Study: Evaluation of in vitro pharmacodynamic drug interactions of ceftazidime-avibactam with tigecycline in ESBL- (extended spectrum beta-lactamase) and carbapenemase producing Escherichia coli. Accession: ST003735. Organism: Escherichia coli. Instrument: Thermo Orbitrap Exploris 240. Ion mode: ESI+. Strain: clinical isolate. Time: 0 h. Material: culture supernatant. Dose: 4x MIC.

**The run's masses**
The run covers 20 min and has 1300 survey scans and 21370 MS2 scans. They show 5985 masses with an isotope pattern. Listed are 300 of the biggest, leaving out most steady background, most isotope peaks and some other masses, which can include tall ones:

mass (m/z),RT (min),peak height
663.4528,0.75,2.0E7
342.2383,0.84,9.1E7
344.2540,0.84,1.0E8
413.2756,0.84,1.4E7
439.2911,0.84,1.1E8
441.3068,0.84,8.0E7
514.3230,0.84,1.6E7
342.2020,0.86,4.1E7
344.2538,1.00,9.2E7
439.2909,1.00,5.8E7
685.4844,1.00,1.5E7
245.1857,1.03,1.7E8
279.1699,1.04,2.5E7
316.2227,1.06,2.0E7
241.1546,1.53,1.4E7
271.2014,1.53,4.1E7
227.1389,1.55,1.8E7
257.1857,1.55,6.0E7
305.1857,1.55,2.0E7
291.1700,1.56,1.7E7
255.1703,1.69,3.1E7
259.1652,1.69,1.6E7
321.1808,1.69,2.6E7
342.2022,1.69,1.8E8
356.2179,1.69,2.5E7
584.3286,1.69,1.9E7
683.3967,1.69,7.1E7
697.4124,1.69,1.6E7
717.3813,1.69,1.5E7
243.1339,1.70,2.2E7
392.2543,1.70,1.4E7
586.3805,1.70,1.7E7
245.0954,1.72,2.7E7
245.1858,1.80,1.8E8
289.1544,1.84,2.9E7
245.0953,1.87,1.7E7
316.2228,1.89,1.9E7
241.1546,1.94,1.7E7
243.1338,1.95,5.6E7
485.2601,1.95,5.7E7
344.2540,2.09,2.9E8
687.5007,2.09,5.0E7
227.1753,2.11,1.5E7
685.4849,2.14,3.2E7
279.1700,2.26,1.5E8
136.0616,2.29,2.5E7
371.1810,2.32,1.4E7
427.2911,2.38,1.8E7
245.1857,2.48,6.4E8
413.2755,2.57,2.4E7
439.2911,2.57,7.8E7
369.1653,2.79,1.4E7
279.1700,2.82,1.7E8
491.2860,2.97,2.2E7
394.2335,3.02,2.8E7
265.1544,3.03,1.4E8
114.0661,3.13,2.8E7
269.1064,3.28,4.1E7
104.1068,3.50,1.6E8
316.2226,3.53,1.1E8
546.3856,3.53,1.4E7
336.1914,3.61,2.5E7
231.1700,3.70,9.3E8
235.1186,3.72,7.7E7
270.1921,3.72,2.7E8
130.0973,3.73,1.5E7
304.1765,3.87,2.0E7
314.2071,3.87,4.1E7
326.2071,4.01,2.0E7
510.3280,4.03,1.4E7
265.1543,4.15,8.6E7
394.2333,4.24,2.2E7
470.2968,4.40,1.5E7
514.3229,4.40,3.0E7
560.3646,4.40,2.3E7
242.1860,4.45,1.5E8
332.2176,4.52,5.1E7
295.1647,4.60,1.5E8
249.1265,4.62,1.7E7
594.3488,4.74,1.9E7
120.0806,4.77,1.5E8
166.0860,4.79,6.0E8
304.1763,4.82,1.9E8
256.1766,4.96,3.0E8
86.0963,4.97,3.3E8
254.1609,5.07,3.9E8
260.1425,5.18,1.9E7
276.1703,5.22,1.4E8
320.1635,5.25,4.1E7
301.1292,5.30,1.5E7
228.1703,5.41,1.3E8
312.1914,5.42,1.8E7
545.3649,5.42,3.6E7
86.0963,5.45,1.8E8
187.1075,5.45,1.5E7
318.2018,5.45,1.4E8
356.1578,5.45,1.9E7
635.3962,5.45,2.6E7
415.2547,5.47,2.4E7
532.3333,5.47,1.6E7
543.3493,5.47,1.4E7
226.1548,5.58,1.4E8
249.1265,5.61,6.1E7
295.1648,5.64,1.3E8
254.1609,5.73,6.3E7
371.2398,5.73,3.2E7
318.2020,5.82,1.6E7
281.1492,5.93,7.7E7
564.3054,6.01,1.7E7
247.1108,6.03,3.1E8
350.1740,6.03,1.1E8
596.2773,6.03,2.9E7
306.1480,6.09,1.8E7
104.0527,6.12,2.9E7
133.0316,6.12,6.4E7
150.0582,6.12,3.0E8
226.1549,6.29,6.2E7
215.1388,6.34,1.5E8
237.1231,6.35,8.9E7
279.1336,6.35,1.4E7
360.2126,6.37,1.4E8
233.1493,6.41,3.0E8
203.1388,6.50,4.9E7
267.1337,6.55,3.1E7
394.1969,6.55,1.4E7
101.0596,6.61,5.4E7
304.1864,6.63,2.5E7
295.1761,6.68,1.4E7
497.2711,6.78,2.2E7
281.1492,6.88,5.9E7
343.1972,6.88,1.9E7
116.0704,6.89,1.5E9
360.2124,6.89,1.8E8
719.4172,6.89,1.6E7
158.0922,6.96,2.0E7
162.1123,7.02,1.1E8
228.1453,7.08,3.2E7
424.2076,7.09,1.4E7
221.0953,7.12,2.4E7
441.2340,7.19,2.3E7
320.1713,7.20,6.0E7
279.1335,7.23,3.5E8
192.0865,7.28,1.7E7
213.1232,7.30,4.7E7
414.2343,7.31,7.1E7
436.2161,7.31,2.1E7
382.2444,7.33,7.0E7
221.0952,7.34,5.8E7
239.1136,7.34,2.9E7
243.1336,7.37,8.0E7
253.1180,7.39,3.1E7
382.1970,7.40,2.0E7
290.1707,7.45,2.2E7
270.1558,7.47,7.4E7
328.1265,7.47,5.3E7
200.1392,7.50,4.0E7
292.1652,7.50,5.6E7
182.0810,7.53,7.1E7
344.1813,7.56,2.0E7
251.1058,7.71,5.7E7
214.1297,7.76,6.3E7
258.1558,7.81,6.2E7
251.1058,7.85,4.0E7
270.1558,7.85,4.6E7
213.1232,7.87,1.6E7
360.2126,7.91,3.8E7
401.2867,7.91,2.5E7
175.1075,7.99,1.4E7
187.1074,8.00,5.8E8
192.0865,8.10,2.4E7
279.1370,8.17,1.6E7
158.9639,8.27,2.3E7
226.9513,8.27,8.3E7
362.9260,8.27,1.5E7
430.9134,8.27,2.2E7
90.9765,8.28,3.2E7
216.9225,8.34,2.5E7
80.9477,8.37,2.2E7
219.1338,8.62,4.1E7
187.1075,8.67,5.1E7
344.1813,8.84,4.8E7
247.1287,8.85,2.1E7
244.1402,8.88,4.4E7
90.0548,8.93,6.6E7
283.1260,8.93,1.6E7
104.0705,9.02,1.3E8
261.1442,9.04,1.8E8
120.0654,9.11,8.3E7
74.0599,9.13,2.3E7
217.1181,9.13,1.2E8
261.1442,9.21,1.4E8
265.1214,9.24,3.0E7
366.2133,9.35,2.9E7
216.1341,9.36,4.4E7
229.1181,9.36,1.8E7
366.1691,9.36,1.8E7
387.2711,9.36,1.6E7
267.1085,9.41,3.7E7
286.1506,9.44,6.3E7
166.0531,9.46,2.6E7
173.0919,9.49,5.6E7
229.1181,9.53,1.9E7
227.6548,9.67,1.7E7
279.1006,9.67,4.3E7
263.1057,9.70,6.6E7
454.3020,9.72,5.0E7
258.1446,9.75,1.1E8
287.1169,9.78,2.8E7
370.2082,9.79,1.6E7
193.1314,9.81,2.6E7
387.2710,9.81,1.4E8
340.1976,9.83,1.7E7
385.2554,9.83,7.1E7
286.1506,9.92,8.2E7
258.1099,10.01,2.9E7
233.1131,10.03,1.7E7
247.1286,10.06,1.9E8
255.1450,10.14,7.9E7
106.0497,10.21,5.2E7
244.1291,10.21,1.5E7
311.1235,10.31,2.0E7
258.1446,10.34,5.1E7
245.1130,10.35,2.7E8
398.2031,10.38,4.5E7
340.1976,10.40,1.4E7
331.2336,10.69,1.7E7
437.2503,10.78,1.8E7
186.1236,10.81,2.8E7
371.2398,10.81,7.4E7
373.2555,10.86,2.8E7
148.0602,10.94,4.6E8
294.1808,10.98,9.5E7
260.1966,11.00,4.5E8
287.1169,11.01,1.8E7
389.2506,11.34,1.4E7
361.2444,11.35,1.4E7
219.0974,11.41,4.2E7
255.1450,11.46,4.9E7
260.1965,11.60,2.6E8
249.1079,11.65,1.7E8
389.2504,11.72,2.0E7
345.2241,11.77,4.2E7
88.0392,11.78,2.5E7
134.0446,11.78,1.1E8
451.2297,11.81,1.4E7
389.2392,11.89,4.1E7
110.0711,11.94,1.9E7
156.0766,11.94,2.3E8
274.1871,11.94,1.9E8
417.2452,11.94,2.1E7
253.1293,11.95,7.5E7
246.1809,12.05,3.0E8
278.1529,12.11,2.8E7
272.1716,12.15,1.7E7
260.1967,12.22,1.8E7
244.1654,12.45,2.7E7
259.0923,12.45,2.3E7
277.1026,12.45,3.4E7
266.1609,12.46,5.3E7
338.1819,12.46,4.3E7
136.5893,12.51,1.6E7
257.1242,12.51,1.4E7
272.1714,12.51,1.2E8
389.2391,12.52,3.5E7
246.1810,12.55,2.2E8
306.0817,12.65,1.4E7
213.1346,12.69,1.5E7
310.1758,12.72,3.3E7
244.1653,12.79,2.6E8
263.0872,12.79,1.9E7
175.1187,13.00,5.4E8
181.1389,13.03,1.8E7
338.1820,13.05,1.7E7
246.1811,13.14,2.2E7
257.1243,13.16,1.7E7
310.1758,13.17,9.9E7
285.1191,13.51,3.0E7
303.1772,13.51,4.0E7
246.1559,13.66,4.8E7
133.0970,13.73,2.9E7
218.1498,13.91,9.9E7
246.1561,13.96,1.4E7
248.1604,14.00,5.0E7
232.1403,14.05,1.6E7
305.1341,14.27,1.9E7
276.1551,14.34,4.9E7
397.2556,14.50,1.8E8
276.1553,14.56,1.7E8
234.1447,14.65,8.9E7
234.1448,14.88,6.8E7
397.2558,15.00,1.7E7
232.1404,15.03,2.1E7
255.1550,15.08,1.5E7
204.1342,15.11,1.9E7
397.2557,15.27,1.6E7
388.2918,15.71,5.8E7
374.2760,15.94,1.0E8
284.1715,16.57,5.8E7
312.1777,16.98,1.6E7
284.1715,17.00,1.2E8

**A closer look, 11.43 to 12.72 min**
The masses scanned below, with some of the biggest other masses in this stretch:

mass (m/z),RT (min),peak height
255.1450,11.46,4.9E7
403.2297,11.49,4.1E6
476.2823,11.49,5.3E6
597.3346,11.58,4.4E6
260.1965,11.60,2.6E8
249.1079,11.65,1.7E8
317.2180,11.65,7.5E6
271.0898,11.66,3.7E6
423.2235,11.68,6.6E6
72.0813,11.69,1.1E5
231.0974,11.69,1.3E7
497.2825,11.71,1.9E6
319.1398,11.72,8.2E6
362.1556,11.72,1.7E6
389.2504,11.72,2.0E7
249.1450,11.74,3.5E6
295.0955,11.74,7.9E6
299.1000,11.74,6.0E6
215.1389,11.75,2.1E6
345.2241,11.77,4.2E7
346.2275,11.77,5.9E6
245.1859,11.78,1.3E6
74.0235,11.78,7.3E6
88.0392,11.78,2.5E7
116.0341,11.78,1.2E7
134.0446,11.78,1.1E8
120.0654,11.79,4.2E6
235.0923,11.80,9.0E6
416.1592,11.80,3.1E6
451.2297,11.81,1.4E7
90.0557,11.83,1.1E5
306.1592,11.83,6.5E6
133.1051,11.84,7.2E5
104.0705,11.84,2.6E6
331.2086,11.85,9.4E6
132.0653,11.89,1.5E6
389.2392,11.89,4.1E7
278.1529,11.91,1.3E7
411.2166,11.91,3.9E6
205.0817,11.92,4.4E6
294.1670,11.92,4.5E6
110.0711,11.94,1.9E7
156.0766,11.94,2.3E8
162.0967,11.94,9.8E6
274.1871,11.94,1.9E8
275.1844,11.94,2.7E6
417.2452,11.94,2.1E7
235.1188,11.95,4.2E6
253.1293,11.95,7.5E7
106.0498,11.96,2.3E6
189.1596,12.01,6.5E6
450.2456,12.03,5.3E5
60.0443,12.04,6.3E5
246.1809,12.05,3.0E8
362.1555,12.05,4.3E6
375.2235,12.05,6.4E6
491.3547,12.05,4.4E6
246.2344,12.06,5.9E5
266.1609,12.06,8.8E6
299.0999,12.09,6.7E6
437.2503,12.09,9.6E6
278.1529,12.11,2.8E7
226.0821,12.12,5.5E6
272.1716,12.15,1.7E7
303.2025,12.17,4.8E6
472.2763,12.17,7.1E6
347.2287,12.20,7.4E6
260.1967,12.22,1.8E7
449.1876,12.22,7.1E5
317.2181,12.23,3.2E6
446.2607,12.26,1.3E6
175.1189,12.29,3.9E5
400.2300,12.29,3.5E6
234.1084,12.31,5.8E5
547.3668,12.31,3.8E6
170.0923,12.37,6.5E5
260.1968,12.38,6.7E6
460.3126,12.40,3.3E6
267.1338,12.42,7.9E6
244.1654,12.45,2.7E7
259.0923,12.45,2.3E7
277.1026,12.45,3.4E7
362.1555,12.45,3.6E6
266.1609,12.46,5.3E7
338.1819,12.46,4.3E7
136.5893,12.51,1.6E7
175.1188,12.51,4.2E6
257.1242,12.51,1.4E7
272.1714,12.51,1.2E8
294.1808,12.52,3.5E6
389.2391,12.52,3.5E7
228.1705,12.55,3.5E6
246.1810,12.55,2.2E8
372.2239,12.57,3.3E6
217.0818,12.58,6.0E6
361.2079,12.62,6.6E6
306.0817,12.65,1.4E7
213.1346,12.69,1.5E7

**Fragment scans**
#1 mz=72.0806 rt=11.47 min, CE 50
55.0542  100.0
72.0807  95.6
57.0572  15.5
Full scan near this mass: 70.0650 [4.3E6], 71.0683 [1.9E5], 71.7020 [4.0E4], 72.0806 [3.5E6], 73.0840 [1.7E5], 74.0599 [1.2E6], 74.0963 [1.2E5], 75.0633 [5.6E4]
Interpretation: The ion is C4H10N+. Possibly formed in the source.
Peak formulas, by exact mass: 55.0542 C4H7+; 72.0807 precursor

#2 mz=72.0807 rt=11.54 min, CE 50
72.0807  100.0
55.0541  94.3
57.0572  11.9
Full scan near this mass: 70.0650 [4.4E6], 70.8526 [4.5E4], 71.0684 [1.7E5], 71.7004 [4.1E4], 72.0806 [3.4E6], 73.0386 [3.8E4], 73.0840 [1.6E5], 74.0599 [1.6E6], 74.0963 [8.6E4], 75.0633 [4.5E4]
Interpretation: The ion is C4H10N+. Possibly formed in the source.
Peak formulas, by exact mass: 55.0541 C4H7+; 72.0807 precursor

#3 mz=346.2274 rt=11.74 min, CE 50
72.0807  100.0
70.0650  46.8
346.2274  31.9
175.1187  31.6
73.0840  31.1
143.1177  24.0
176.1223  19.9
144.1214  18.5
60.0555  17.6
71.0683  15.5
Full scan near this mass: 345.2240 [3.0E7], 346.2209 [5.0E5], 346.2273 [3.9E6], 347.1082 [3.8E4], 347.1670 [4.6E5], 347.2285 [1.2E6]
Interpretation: Likely formula C14H28N6O4 ([M+H]+, ion C14H29N6O4+). What was isolated is the M+1 isotope of that ion.

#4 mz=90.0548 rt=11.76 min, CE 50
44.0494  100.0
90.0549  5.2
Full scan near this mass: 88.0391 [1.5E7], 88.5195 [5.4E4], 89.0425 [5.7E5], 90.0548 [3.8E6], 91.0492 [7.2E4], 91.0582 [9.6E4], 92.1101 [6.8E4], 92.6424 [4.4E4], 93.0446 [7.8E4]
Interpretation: [M+H]+ of C3H7NO2; best candidate, uncertain: Alanine, CC(N)C(=O)O. Class: Carboxylic acids and derivatives.
Peak formulas, by exact mass: 44.0494 C2H6N+; 90.0549 precursor
Structure candidates for C3H7NO2 [M+H]+, most likely first: Alanine, CC(N)C(=O)O, p=51%; Sarcosine, CNCC(=O)O, p=13%; not listed, p=36%

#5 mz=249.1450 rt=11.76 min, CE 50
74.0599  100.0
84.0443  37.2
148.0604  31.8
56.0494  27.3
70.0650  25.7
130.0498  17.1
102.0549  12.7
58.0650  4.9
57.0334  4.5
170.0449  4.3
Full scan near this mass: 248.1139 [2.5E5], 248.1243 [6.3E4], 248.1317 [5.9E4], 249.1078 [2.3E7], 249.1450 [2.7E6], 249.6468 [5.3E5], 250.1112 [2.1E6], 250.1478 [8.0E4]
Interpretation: Tentative composition C10H21N2O5+. The spectrum may be mixed.
Peak formulas, by exact mass: 56.0494 C3H6N+; 57.0334 C3H5O+; 58.0650 C3H8N+; 70.0650 C4H8N+; 74.0599 C3H8NO+; 84.0443 C4H6NO+; 102.0549 C4H8NO2+; 130.0498 C5H8NO3+; 148.0604 C5H10NO4+

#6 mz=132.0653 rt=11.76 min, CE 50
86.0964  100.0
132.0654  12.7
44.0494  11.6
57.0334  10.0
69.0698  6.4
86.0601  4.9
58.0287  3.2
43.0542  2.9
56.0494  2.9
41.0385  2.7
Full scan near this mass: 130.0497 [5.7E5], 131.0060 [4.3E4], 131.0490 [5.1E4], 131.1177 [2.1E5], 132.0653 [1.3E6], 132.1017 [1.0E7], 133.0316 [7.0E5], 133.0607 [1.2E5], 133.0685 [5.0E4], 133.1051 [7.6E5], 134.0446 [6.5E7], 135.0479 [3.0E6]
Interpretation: The ion is C5H10NO3+. Some main peaks are unassigned, so the spectrum may be mixed. The spectrum may be mixed.

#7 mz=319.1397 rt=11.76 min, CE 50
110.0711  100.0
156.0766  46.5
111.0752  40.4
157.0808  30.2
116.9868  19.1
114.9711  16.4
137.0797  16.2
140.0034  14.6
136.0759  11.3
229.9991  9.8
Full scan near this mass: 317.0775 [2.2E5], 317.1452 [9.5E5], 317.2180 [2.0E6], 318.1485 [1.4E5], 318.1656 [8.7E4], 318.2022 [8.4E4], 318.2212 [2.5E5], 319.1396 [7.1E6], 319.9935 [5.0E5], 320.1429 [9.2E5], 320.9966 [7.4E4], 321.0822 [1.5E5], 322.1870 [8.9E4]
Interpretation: Tentatively YH dipeptide, NC(Cc1ccc(O)cc1)C(=O)NC(Cc1cnc[nH]1)C(=O)O or a related isomer (C15H18N4O4, [M+H]+).
Peak formulas, by exact mass: 110.0711 C5H8N3+; 136.0759 C8H10NO+; 156.0766 C6H10N3O2+

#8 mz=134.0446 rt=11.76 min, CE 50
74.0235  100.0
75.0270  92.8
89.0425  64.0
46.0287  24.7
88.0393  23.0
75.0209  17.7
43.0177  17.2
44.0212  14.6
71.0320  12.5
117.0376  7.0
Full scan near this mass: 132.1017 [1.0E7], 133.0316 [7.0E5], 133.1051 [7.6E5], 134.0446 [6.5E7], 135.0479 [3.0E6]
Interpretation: [M+H]+ of C4H7NO4, probably Aspartic acid, NC(CC(=O)O)C(=O)O. Some main peaks are unassigned, so the spectrum may be mixed.

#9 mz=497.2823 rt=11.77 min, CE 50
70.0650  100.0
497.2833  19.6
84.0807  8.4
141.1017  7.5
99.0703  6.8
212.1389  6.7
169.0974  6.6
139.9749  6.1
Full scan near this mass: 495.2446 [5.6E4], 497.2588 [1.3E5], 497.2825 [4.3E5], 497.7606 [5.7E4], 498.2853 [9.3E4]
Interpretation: Tentatively Enterostatin, CC(N)C(=O)N1CCCC1C(=O)NCC(=O)N1CCCC1C(=O)NC(CCCNC(=N)N)C(=O)O or a related isomer (C21H36N8O6, [M+H]+). A better scan would help confirm this.
Peak formulas, by exact mass: 70.0650 C4H8N+; 84.0807 C5H10N+; 141.1017 C7H13N2O+; 169.0974 C8H13N2O2+; 212.1389 C10H18N3O2+; 497.2833 precursor

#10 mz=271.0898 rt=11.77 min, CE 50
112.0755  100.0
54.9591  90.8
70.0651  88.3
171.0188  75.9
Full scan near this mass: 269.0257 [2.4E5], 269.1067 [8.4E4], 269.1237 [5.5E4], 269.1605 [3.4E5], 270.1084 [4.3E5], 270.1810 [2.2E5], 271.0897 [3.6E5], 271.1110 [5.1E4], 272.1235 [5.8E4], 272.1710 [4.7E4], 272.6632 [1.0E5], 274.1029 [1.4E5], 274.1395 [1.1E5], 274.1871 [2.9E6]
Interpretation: The ion is C9H16N2NaO6+. A better scan would help confirm this.
Peak formulas, by exact mass: 70.0651 C4H8N+; 112.0755 C6H10NO+
Structure candidates for C9H16N2O6 [M+Na]+, most likely first: Glu-Thr, CC(O)C(NC(=O)C(N)CCC(=O)O)C(=O)O, p=12%; gamma-glutamylthreonine, CC(O)C(NC(=O)CCC(N)C(=O)O)C(=O)O, p=5%; not listed, p=83%

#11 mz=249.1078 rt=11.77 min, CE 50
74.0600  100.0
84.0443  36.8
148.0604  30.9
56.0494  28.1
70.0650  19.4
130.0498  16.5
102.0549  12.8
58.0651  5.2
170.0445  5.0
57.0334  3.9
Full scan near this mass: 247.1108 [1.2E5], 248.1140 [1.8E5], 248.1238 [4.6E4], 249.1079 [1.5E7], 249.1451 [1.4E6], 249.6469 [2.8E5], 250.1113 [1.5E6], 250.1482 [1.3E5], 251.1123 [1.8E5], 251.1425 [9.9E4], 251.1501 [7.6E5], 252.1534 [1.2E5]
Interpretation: [M+H]+ of C9H16N2O6; probably Thr-Glu, CC(O)C(N)C(=O)NC(CCC(=O)O)C(=O)O or a near isomer. Class: Carboxylic acids and derivatives.
Peak formulas, by exact mass: 56.0494 C3H6N+; 58.0651 C3H8N+; 70.0650 C4H8N+; 74.0600 C3H8NO+; 84.0443 C4H6NO+; 102.0549 C4H8NO2+; 130.0498 C5H8NO3+; 148.0604 C5H10NO4+; 170.0445 C7H8NO4+

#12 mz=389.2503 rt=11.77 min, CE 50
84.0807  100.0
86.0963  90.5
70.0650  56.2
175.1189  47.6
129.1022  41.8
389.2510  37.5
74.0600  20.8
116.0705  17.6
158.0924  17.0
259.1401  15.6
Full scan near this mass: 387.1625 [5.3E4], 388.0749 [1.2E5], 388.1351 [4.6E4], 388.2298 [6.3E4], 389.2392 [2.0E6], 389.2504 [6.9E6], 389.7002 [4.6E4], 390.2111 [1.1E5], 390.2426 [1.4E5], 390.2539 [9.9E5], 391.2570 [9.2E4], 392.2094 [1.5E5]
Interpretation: Tentatively Ile-Thr-Arg, CCC(C)C(N)C(=O)NC(C(=O)NC(CCCN=C(N)N)C(=O)O)C(C)O or a related isomer (C16H32N6O5, [M+H]+).
Peak formulas, by exact mass: 70.0650 C4H8N+; 74.0600 C3H8NO+; 84.0807 C5H10N+; 86.0963 C5H12N+; 116.0705 C5H10NO2+; 129.1022 C6H13N2O+; 158.0924 C6H12N3O2+; 175.1189 C6H15N4O2+; 259.1401 C10H19N4O4+; 389.2510 precursor
Structure candidates for C16H32N6O5 [M+H]+, most likely first: Ile-Thr-Arg, CCC(C)C(N)C(=O)NC(C(=O)NC(CCCN=C(N)N)C(=O)O)C(C)O, p=33%; leucylthreonylarginine, CC(C)CC(N)C(=O)NC(C(=O)NC(CCCN=C(N)N)C(=O)O)C(C)O, p=3%; not listed, p=64%

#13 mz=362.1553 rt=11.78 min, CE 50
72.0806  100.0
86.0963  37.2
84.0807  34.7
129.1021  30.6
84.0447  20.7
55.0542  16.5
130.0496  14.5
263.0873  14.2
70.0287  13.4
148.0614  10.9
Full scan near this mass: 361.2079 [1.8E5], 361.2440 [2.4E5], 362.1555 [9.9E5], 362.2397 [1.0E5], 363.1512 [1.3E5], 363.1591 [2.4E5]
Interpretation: Tentatively Val-Asp-Glu, CC(C)C(N)C(=O)NC(CC(=O)O)C(=O)NC(CCC(=O)O)C(=O)O or a related isomer (C14H23N3O8, [M+H]+).
Peak formulas, by exact mass: 55.0542 C4H7+; 70.0287 C3H4NO+; 72.0806 C4H10N+; 84.0447 C4H6NO+; 84.0807 C5H10N+; 86.0963 C5H12N+; 129.1021 C6H13N2O+; 130.0496 C5H8NO3+; 263.0873 C9H15N2O7+

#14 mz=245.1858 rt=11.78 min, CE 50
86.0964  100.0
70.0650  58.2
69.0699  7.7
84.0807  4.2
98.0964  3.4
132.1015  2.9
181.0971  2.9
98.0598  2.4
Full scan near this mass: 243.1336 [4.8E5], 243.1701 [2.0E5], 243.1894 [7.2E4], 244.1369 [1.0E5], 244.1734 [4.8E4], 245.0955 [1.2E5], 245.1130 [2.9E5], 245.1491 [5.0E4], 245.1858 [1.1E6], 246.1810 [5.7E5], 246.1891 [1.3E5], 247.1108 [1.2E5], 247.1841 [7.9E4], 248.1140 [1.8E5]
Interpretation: Tentatively H-Leu-Ile-OH, CCC(C)C(NC(=O)C(N)CC(C)C)C(=O)O or a related isomer (C12H24N2O3, [M+H]+).
Peak formulas, by exact mass: 69.0699 C5H9+; 70.0650 C4H8N+; 84.0807 C5H10N+; 86.0964 C5H12N+

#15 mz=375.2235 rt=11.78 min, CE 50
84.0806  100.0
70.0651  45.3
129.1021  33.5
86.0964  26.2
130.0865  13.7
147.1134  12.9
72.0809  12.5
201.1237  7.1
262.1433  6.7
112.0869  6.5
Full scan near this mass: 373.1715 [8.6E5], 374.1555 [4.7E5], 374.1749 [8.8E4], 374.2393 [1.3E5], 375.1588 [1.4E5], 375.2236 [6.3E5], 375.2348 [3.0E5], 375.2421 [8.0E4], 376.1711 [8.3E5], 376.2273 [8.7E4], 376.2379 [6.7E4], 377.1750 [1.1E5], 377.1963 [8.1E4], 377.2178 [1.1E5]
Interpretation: Likely formula C16H30N4O6 ([M+H]+, ion C16H31N4O6+).
Peak formulas, by exact mass: 70.0651 C4H8N+; 72.0809 C4H10N+; 84.0806 C5H10N+; 86.0964 C5H12N+; 112.0869 C5H10N3+; 129.1021 C6H13N2O+; 130.0865 C6H12NO2+; 147.1134 C6H15N2O2+; 201.1237 C9H17N2O3+; 262.1433 C15H20NO3+
Structure candidates for C16H30N4O6 [M+H]+, most likely first: isoleucylaspartyllysine, CCC(C)C(N)C(=O)NC(CC(=O)O)C(=O)NC(CCCCN)C(=O)O, p=24%; leucylaspartyllysine, CC(C)CC(N)C(=O)NC(CC(=O)O)C(=O)NC(CCCCN)C(=O)O, p=7%; not listed, p=69%

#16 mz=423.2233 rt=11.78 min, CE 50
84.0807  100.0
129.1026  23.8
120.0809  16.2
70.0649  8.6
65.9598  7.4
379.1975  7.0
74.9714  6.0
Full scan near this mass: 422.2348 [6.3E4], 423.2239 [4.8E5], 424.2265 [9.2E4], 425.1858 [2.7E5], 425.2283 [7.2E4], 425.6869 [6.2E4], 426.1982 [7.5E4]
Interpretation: Tentatively Lys-Phe-Glu, NCCCCC(N)C(=O)NC(Cc1ccccc1)C(=O)NC(CCC(=O)O)C(=O)O or a related isomer (C20H30N4O6, [M+H]+).
Peak formulas, by exact mass: 70.0649 C4H8N+; 84.0807 C5H10N+; 120.0809 C8H10N+; 129.1026 C6H13N2O+; 379.1975 C18H27N4O5+

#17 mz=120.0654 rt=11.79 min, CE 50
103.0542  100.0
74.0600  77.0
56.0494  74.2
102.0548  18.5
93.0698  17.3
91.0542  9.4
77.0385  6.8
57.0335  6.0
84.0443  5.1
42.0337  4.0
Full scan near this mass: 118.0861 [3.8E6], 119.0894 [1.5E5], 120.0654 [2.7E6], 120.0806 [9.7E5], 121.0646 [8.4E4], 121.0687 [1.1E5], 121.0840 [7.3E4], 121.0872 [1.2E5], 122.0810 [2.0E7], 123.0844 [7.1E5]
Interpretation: Likely formula C4H9NO3 ([M+H]+, ion C4H10NO3+).
Peak formulas, by exact mass: 56.0494 C3H6N+; 57.0335 C3H5O+; 74.0600 C3H8NO+; 84.0443 C4H6NO+; 102.0548 C4H8NO2+
Structure candidates for C4H9NO3 [M+H]+, most likely first: threonine, CC(O)C(N)C(=O)O, p=30%; O=C(O)CNCCO, p=7%; not listed, p=63%

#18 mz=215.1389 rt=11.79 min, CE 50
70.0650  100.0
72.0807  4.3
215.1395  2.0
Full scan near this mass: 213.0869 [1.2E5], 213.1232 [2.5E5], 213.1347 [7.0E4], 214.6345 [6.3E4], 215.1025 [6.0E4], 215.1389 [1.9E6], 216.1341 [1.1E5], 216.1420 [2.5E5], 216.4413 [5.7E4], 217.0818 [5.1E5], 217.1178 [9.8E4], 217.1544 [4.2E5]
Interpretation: [M+H]+ of C10H18N2O3; probably H-Pro-Val-OH, CC(C)C(NC(=O)C1CCCN1)C(=O)O or a near isomer. Class: Carboxylic acids and derivatives.
Peak formulas, by exact mass: 70.0650 C4H8N+; 72.0807 C4H10N+; 215.1395 precursor

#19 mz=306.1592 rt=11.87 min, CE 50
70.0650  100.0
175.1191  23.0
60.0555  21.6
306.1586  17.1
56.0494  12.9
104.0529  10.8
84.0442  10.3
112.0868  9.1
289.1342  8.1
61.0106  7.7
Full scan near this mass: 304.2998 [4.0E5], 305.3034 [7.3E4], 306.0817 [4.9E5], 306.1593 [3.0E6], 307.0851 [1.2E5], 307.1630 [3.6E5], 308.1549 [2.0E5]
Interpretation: Tentatively methionylarginine, CSCCC(N)C(=O)NC(CCCNC(=N)N)C(=O)O or a related isomer (C11H23N5O3S, [M+H]+). Class: Carboxylic acids and derivatives.
Peak formulas, by exact mass: 56.0494 C3H6N+; 61.0106 C2H5S+; 70.0650 C4H8N+; 84.0442 C4H6NO+; 104.0529 C4H10NS+; 112.0868 C5H10N3+; 175.1191 C6H15N4O2+; 306.1586 precursor
Structure candidates for C11H23N5O3S [M+H]+, most likely first: methionylarginine, CSCCC(N)C(=O)NC(CCCNC(=N)N)C(=O)O, p=20%; Arginylmethionine, CSCCC(NC(=O)C(N)CCCNC(=N)N)C(=O)O, p=10%; not listed, p=70%

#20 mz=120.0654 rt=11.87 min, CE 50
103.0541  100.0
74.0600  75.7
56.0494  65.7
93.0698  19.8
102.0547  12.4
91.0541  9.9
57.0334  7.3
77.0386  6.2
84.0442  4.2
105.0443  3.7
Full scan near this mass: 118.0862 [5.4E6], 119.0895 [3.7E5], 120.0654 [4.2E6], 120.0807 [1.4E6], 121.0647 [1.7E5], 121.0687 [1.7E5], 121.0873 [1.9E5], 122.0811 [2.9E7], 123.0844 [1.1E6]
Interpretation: The ion is C4H10NO3+.
Peak formulas, by exact mass: 56.0494 C3H6N+; 57.0334 C3H5O+; 74.0600 C3H8NO+; 84.0442 C4H6NO+; 102.0547 C4H8NO2+

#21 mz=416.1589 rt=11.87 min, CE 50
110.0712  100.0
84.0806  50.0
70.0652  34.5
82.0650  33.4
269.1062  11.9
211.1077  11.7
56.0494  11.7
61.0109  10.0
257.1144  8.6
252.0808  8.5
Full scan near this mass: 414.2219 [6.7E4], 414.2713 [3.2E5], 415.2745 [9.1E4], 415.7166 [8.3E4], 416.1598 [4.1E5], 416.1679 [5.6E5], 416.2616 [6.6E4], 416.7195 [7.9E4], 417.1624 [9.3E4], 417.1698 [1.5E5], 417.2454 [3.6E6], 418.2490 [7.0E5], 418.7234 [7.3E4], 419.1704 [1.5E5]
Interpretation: Tentatively CSCCC(N)C(=O)NC(Cc1cnc[nH]1)C(=O)NC(CCC(=O)O)C(=O)O or a related isomer (C16H25N5O6S, [M+H]+). The spectrum may be mixed.
Peak formulas, by exact mass: 56.0494 C3H6N+; 61.0109 C2H5S+; 70.0652 C4H8N+; 82.0650 C5H8N+; 84.0806 C5H10N+; 110.0712 C5H8N3+; 211.1077 C10H15N2O3+; 252.0808 C11H14N3O2S+; 269.1062 C11H17N4O2S+

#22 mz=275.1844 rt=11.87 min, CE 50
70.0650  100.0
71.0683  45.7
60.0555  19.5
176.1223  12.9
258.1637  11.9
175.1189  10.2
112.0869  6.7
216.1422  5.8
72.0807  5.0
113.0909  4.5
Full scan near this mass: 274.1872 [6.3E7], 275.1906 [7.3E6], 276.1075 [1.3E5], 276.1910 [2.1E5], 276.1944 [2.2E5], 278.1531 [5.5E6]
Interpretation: Fragments with one fitting formula: 112.0869 C5H10N3+, 70.0650 C4H8N+. Often a marker: 70.0650 (proline immonium); isomers are possible. The spectrum may be mixed.

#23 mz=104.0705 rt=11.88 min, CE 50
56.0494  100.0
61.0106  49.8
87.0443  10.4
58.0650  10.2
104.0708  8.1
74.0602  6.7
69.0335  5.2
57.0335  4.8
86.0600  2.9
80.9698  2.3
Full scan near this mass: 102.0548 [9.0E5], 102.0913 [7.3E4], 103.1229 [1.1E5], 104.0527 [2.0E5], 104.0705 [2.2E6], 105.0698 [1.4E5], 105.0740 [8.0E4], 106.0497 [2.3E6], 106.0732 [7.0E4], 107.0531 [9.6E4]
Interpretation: Likely formula C4H9NO2 ([M+H]+, ion C4H10NO2+).
Peak formulas, by exact mass: 56.0494 C3H6N+; 57.0335 C3H5O+; 58.0650 C3H8N+; 69.0335 C4H5O+; 74.0602 C3H8NO+; 87.0443 C4H7O2+; 104.0708 precursor
Structure candidates for C4H9NO2 [M+H]+, most likely first: (3-aminooxetan-3-yl)methanol, NC1(CO)COC1, p=11%; not listed, p=89%

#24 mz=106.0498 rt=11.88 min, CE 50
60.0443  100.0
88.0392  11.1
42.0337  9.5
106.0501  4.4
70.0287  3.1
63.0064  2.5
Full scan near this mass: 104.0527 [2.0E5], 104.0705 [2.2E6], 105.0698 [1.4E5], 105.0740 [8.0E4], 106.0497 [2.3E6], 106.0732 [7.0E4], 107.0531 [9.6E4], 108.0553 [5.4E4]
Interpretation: [M+H]+ of C3H7NO3, probably SERINE, NC(CO)C(=O)O.
Peak formulas, by exact mass: 42.0337 C2H4N+; 60.0443 C2H6NO+; 88.0392 C3H6NO2+; 106.0501 precursor
Structure candidates for C3H7NO3 [M+H]+, most likely first: SERINE, NC(CO)C(=O)O, p=72%; not listed, p=28%

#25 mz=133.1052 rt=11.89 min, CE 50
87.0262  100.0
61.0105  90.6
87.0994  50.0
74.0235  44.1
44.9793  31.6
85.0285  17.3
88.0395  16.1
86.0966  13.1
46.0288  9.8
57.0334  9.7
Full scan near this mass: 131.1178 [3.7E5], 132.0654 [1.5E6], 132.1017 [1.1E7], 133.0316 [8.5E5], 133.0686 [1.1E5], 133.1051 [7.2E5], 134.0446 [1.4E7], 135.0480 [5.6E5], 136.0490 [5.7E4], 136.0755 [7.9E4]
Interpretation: The ion is C6H14NO2+. What was isolated is the M+1 isotope of that ion. The spectrum may be mixed.

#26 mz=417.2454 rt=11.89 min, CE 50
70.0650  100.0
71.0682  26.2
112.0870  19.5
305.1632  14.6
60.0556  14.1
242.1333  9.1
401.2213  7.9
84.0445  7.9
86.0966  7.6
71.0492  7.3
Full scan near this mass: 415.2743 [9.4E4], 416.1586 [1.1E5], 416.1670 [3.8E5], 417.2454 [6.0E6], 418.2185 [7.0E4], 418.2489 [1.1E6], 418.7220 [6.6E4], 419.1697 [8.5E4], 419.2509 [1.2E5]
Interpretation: Tentatively Arg-Glu-Ile, CCC(C)C(NC(=O)C(CCC(=O)O)NC(=O)C(N)CCCN=C(N)N)C(=O)O or a related isomer (C17H32N6O6, [M+H]+). Class: Polypeptides.
Peak formulas, by exact mass: 70.0650 C4H8N+; 71.0492 C4H7O+; 84.0445 C4H6NO+; 86.0966 C5H12N+; 112.0870 C5H10N3+
Structure candidates for C17H32N6O6 [M+H]+, most likely first: Arg-Glu-Ile, CCC(C)C(NC(=O)C(CCC(=O)O)NC(=O)C(N)CCCN=C(N)N)C(=O)O, p=17%; Arg-Glu-Leu, CC(C)CC(NC(=O)C(CCC(=O)O)NC(=O)C(N)CCCN=C(N)N)C(=O)O, p=11%; not listed, p=72%

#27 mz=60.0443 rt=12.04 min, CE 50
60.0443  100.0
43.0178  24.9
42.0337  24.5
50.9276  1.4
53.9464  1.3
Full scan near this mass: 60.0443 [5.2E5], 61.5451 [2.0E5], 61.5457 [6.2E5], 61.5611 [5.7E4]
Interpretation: The ion is C2H6NO+. Class: Carboximidic acids and derivatives. Possibly formed in the source.
Peak formulas, by exact mass: 42.0337 C2H4N+; 43.0178 C2H3O+; 60.0443 precursor

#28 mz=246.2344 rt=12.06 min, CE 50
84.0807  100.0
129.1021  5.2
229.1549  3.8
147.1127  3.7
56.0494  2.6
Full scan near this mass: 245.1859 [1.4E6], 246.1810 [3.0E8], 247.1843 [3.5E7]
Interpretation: No annotation. The spectrum may be mixed.

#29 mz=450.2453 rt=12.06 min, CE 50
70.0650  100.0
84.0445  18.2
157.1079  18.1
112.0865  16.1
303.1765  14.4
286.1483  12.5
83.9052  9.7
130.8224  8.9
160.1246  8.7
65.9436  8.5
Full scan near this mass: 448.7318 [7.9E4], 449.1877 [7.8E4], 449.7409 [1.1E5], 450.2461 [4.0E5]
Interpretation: Tentatively Arg-Gln-Phe, NC(=O)CCC(NC(=O)C(N)CCCN=C(N)N)C(=O)NC(Cc1ccccc1)C(=O)O or a related isomer (C20H31N7O5, [M+H]+).
Peak formulas, by exact mass: 70.0650 C4H8N+; 84.0445 C4H6NO+; 112.0865 C5H10N3+; 157.1079 C6H13N4O+; 303.1765 C11H23N6O4+

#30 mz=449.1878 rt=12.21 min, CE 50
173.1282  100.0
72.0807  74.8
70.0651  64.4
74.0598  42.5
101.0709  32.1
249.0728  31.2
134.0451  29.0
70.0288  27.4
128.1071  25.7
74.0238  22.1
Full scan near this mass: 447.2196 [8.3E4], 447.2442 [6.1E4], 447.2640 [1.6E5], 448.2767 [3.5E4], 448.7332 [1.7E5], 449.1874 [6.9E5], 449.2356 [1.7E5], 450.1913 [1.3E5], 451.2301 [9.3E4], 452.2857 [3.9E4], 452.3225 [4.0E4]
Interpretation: Likely formula C17H28N4O10 ([M+H]+, ion C17H29N4O10+).
Peak formulas, by exact mass: 70.0288 C3H4NO+; 70.0651 C4H8N+; 72.0807 C4H10N+; 74.0238 C2H4NO2+; 74.0598 C3H8NO+; 101.0709 C4H9N2O+; 128.1071 C7H14NO+; 134.0451 C4H8NO4+; 173.1282 C8H17N2O2+
Structure candidates for C17H28N4O10 [M+H]+, most likely first: CC(C)C(NC(=O)C(N)C(C)O)C(=O)NC(CC(=O)O)C(=O)NC(CC(=O)O)C(=O)O (in silico), p=9%; CC(C)C(NC(=O)C(N)C(C)O)C(=O)NC(CC(=O)NC(CC(=O)O)C(=O)O)C(=O)O (in silico), p=4%; not listed, p=87%

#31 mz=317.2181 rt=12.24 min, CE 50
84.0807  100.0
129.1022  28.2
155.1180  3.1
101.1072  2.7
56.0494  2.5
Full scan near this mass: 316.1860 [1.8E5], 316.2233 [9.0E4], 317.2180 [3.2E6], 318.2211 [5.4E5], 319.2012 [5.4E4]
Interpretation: Likely formula C14H28N4O4 ([M+H]+, ion C14H29N4O4+).
Peak formulas, by exact mass: 84.0807 C5H10N+; 129.1022 C6H13N2O+

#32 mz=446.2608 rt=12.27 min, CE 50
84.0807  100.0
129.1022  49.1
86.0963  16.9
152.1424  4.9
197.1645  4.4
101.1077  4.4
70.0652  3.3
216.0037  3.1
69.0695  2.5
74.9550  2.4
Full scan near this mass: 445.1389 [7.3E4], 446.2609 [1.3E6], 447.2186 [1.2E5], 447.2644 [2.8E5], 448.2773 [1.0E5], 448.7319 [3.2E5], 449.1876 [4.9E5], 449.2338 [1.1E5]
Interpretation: Likely formula C19H35N5O7 ([M+H]+, ion C19H36N5O7+).
Peak formulas, by exact mass: 84.0807 C5H10N+; 86.0963 C5H12N+; 101.1077 C5H13N2+; 129.1022 C6H13N2O+; 152.1424 C10H18N+; 197.1645 C11H21N2O+

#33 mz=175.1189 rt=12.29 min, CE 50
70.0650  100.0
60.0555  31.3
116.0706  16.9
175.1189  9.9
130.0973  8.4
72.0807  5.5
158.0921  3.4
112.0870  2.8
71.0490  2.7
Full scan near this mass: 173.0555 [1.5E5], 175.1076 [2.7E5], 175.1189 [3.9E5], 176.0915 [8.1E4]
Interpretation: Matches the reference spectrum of Arginine. Formula C6H14N4O2, ion [M+H]+, structure N=C(N)NCCCC(N)C(=O)O.
Peak formulas, by exact mass: 70.0650 C4H8N+; 71.0490 C4H7O+; 72.0807 C4H10N+; 112.0870 C5H10N3+; 116.0706 C5H10NO2+; 130.0973 C5H12N3O+; 158.0921 C6H12N3O2+; 175.1189 precursor

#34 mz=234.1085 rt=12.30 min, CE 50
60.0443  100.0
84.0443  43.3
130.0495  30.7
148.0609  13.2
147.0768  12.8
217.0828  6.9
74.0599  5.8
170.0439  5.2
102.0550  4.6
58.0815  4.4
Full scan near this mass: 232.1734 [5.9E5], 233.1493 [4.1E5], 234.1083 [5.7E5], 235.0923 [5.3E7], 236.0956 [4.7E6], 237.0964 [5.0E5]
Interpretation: Likely formula C8H15N3O5 ([M+H]+, ion C8H16N3O5+).
Peak formulas, by exact mass: 60.0443 C2H6NO+; 74.0599 C3H8NO+; 84.0443 C4H6NO+; 102.0550 C4H8NO2+; 130.0495 C5H8NO3+; 147.0768 C5H11N2O3+; 148.0609 C5H10NO4+; 170.0439 C7H8NO4+
Structure candidates for C8H15N3O5 [M+H]+, most likely first: Ser-Gln, NC(=O)CCC(NC(=O)C(N)CO)C(=O)O, p=46%; not listed, p=54%

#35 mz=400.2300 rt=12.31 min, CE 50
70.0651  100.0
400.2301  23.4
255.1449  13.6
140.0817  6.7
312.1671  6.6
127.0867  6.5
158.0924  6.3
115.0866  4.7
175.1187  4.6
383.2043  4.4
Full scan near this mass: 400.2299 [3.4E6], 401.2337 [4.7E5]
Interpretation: Likely formula C16H29N7O5 ([M+H]+, ion C16H30N7O5+).
Peak formulas, by exact mass: 70.0651 C4H8N+; 115.0866 C5H11N2O+; 127.0867 C6H11N2O+; 140.0817 C6H10N3O+; 158.0924 C6H12N3O2+; 175.1187 C6H15N4O2+; 255.1449 C11H19N4O3+; 312.1671 C13H22N5O4+; 383.2043 C16H27N6O5+; 400.2301 precursor

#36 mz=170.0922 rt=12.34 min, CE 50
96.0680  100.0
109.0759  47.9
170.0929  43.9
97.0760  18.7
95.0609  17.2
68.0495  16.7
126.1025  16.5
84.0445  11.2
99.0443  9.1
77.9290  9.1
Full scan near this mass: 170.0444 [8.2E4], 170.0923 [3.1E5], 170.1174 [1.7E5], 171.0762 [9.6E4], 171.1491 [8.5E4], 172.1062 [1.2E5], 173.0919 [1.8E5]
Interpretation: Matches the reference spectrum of 3-methylhistidine. Formula C7H11N3O2, ion [M+H]+, structure Cn1cncc1CC(N)C(=O)O. The isomer 1-Methyl-L-histidine (Cn1cnc(CC(N)C(=O)O)c1) fits about as well.
Peak formulas, by exact mass: 68.0495 C4H6N+; 95.0609 C5H7N2+; 97.0760 C5H9N2+; 109.0759 C6H9N2+; 126.1025 C6H12N3+; 170.0929 precursor

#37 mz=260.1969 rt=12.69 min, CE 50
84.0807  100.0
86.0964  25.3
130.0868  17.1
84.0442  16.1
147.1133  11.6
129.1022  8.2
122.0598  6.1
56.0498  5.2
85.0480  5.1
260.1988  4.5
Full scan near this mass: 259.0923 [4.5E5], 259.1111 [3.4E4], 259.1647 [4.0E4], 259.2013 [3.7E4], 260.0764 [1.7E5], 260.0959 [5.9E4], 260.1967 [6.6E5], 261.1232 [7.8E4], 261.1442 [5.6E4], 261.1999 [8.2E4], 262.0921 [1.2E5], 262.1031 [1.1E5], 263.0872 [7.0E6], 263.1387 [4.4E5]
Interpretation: Tentatively H-Lys-Leu-OH, CC(C)CC(NC(=O)C(N)CCCCN)C(=O)O or a related isomer (C12H25N3O3, [M+H]+).
Peak formulas, by exact mass: 56.0498 C3H6N+; 84.0442 C4H6NO+; 84.0807 C5H10N+; 86.0964 C5H12N+; 122.0598 C7H8NO+; 129.1022 C6H13N2O+; 130.0868 C6H12NO2+; 147.1133 C6H15N2O2+; 260.1988 precursor

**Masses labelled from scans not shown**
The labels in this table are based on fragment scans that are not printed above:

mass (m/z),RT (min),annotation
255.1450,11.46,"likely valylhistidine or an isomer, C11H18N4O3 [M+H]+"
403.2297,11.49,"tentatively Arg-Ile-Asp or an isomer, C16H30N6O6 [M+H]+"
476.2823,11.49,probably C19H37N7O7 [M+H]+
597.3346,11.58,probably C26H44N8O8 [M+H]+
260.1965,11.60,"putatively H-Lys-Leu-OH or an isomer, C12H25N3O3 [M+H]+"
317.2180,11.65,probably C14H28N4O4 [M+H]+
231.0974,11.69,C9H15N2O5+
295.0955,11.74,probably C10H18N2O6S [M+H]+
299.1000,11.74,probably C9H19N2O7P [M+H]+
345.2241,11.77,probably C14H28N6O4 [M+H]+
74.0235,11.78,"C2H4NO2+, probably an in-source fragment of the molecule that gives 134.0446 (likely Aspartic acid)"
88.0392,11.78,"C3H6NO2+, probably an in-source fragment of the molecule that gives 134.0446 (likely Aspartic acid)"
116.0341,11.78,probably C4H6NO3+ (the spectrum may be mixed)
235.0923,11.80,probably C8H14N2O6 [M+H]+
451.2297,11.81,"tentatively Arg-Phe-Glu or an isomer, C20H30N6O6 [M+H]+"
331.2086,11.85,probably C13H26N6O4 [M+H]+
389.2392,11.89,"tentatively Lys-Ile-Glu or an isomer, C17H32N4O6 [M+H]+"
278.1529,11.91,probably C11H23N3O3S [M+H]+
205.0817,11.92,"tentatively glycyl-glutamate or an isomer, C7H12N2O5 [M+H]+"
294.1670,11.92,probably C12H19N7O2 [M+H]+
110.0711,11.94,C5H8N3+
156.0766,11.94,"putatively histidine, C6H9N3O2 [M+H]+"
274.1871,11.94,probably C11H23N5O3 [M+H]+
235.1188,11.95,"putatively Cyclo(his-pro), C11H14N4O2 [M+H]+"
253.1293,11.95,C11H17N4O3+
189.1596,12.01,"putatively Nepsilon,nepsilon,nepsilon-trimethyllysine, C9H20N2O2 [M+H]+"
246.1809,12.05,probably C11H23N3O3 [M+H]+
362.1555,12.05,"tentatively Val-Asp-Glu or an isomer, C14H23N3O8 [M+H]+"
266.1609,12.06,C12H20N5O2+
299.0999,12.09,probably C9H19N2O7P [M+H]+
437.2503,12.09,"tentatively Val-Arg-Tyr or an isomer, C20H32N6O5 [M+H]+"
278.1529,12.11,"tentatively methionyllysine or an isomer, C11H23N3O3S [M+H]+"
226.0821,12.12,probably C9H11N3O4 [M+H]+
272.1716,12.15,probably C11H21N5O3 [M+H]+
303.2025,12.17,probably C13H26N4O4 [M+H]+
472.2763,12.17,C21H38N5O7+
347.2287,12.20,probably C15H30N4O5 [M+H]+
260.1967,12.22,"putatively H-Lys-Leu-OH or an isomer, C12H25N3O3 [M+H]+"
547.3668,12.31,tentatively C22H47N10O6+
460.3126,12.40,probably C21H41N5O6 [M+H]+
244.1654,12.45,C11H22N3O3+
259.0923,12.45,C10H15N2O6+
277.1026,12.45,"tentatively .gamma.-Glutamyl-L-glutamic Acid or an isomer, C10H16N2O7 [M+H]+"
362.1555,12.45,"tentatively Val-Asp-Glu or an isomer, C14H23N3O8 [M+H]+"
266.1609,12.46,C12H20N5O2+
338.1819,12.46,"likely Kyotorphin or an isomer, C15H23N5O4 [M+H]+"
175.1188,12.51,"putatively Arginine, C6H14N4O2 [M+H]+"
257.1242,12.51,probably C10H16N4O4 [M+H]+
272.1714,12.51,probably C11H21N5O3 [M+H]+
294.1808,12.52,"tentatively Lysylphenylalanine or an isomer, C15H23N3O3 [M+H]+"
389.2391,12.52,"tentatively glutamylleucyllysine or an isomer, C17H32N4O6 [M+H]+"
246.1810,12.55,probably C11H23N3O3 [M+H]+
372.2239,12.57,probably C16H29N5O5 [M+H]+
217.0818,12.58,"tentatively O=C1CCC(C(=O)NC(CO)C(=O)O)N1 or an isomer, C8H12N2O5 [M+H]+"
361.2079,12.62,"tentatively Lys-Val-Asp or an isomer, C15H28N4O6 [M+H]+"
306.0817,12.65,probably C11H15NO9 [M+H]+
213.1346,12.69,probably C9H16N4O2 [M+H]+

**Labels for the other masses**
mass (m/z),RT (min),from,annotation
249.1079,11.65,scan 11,"likely Thr-Glu or an isomer, C9H16N2O6 [M+H]+"
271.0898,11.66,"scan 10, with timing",probably [M+Na]+ of the molecule that gives 249.1079 (likely Thr-Glu or an isomer)
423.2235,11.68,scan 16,"tentatively Lys-Phe-Glu or an isomer, C20H30N4O6 [M+H]+"
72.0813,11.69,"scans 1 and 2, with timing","C4H10N+, probably an in-source fragment of the molecule that gives 362.1556 (tentatively Val-Asp-Glu or an isomer)"
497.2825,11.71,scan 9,"tentatively Enterostatin or an isomer, C21H36N8O6 [M+H]+"
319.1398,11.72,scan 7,"tentatively YH dipeptide or an isomer, C15H18N4O4 [M+H]+"
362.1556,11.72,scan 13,"tentatively Val-Asp-Glu or an isomer, C14H23N3O8 [M+H]+"
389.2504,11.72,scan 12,"tentatively Ile-Thr-Arg or an isomer, C16H32N6O5 [M+H]+"
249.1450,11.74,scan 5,tentatively C10H21N2O5+ (the spectrum may be mixed)
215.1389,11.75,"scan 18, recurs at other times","likely H-Pro-Val-OH or an isomer, C10H18N2O3 [M+H]+ (perhaps background, or a peak's tail)"
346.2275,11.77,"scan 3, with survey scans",probably an isotope peak of 345.2241
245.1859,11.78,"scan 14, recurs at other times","tentatively H-Leu-Ile-OH or an isomer, C12H24N2O3 [M+H]+ (perhaps background, or a peak's tail)"
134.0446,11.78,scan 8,"likely Aspartic acid, C4H7NO4 [M+H]+ (the spectrum may be mixed)"
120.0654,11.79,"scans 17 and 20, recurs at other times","probably C4H9NO3 [M+H]+ (perhaps background, or a peak's tail)"
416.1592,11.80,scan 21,"tentatively CSCCC(N)C(=O)NC(Cc1cnc[nH]1)C(=O)NC(CCC(=O)O)C(=O)O or an isomer, C16H25N5O6S [M+H]+ (the spectrum may be mixed)"
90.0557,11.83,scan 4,"tentatively Alanine, C3H7NO2 [M+H]+"
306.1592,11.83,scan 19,"tentatively methionylarginine or an isomer, C11H23N5O3S [M+H]+"
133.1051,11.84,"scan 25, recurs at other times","perhaps an isotope peak of C6H14NO2+ (perhaps background, or a peak's tail)"
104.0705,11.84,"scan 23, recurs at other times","probably C4H9NO2 [M+H]+ (perhaps background, or a peak's tail)"
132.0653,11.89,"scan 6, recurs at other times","probably C5H10NO3+ (the spectrum may be mixed) (perhaps background, or a peak's tail)"
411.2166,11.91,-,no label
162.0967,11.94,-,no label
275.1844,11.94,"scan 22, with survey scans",probably an isotope peak of 274.1871
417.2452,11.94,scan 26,"tentatively Arg-Glu-Ile or an isomer, C17H32N6O6 [M+H]+"
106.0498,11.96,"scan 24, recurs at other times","likely SERINE, C3H7NO3 [M+H]+ (perhaps background, or a peak's tail)"
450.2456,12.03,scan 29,"tentatively Arg-Gln-Phe or an isomer, C20H31N7O5 [M+H]+"
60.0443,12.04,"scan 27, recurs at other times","C2H6NO+ (perhaps background, or a peak's tail)"
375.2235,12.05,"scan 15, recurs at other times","probably C16H30N4O6 [M+H]+ (perhaps background, or a peak's tail)"
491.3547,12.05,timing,probably [2M+H]+ of the molecule that gives 246.1809 (C11H23N3O3)
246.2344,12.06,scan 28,no label
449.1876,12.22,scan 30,probably C17H28N4O10 [M+H]+
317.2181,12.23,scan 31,probably C14H28N4O4 [M+H]+
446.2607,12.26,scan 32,probably C19H35N5O7 [M+H]+
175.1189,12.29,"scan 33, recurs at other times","putatively Arginine, C6H14N4O2 [M+H]+ (perhaps background, or a peak's tail)"
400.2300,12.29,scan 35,probably C16H29N7O5 [M+H]+
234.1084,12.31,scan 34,probably C8H15N3O5 [M+H]+
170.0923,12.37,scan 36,"putatively 3-methylhistidine or an isomer, C7H11N3O2 [M+H]+"
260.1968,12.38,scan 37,"tentatively H-Lys-Leu-OH or an isomer, C12H25N3O3 [M+H]+"
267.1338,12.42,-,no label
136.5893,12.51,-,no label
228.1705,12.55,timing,probably [M+H-H2O]+ of the molecule that gives 246.1810 (C11H23N3O3)

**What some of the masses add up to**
- At 11.65 min, 2 masses probably come from one molecule, likely Thr-Glu or an isomer (C9H16N2O6): 249.1079 [M+H]+ and 271.0898 [M+Na]+.
- At 11.72 min, 2 masses probably come from one molecule, tentatively Val-Asp-Glu or an isomer (C14H23N3O8): 362.1556 [M+H]+ and 72.0813 fragment.
- At 11.78 min, 3 masses probably come from one molecule, likely Aspartic acid (C4H7NO4): 134.0446 [M+H]+, 74.0235 fragment and 88.0392 fragment.
- At 12.05 min, 2 masses probably come from one molecule, C11H23N3O3: 246.1809 [M+H]+ and 491.3547 [2M+H]+.
- At 12.55 min, 2 masses probably come from one molecule, C11H23N3O3: 246.1810 [M+H]+ and 228.1705 [M+H-H2O]+.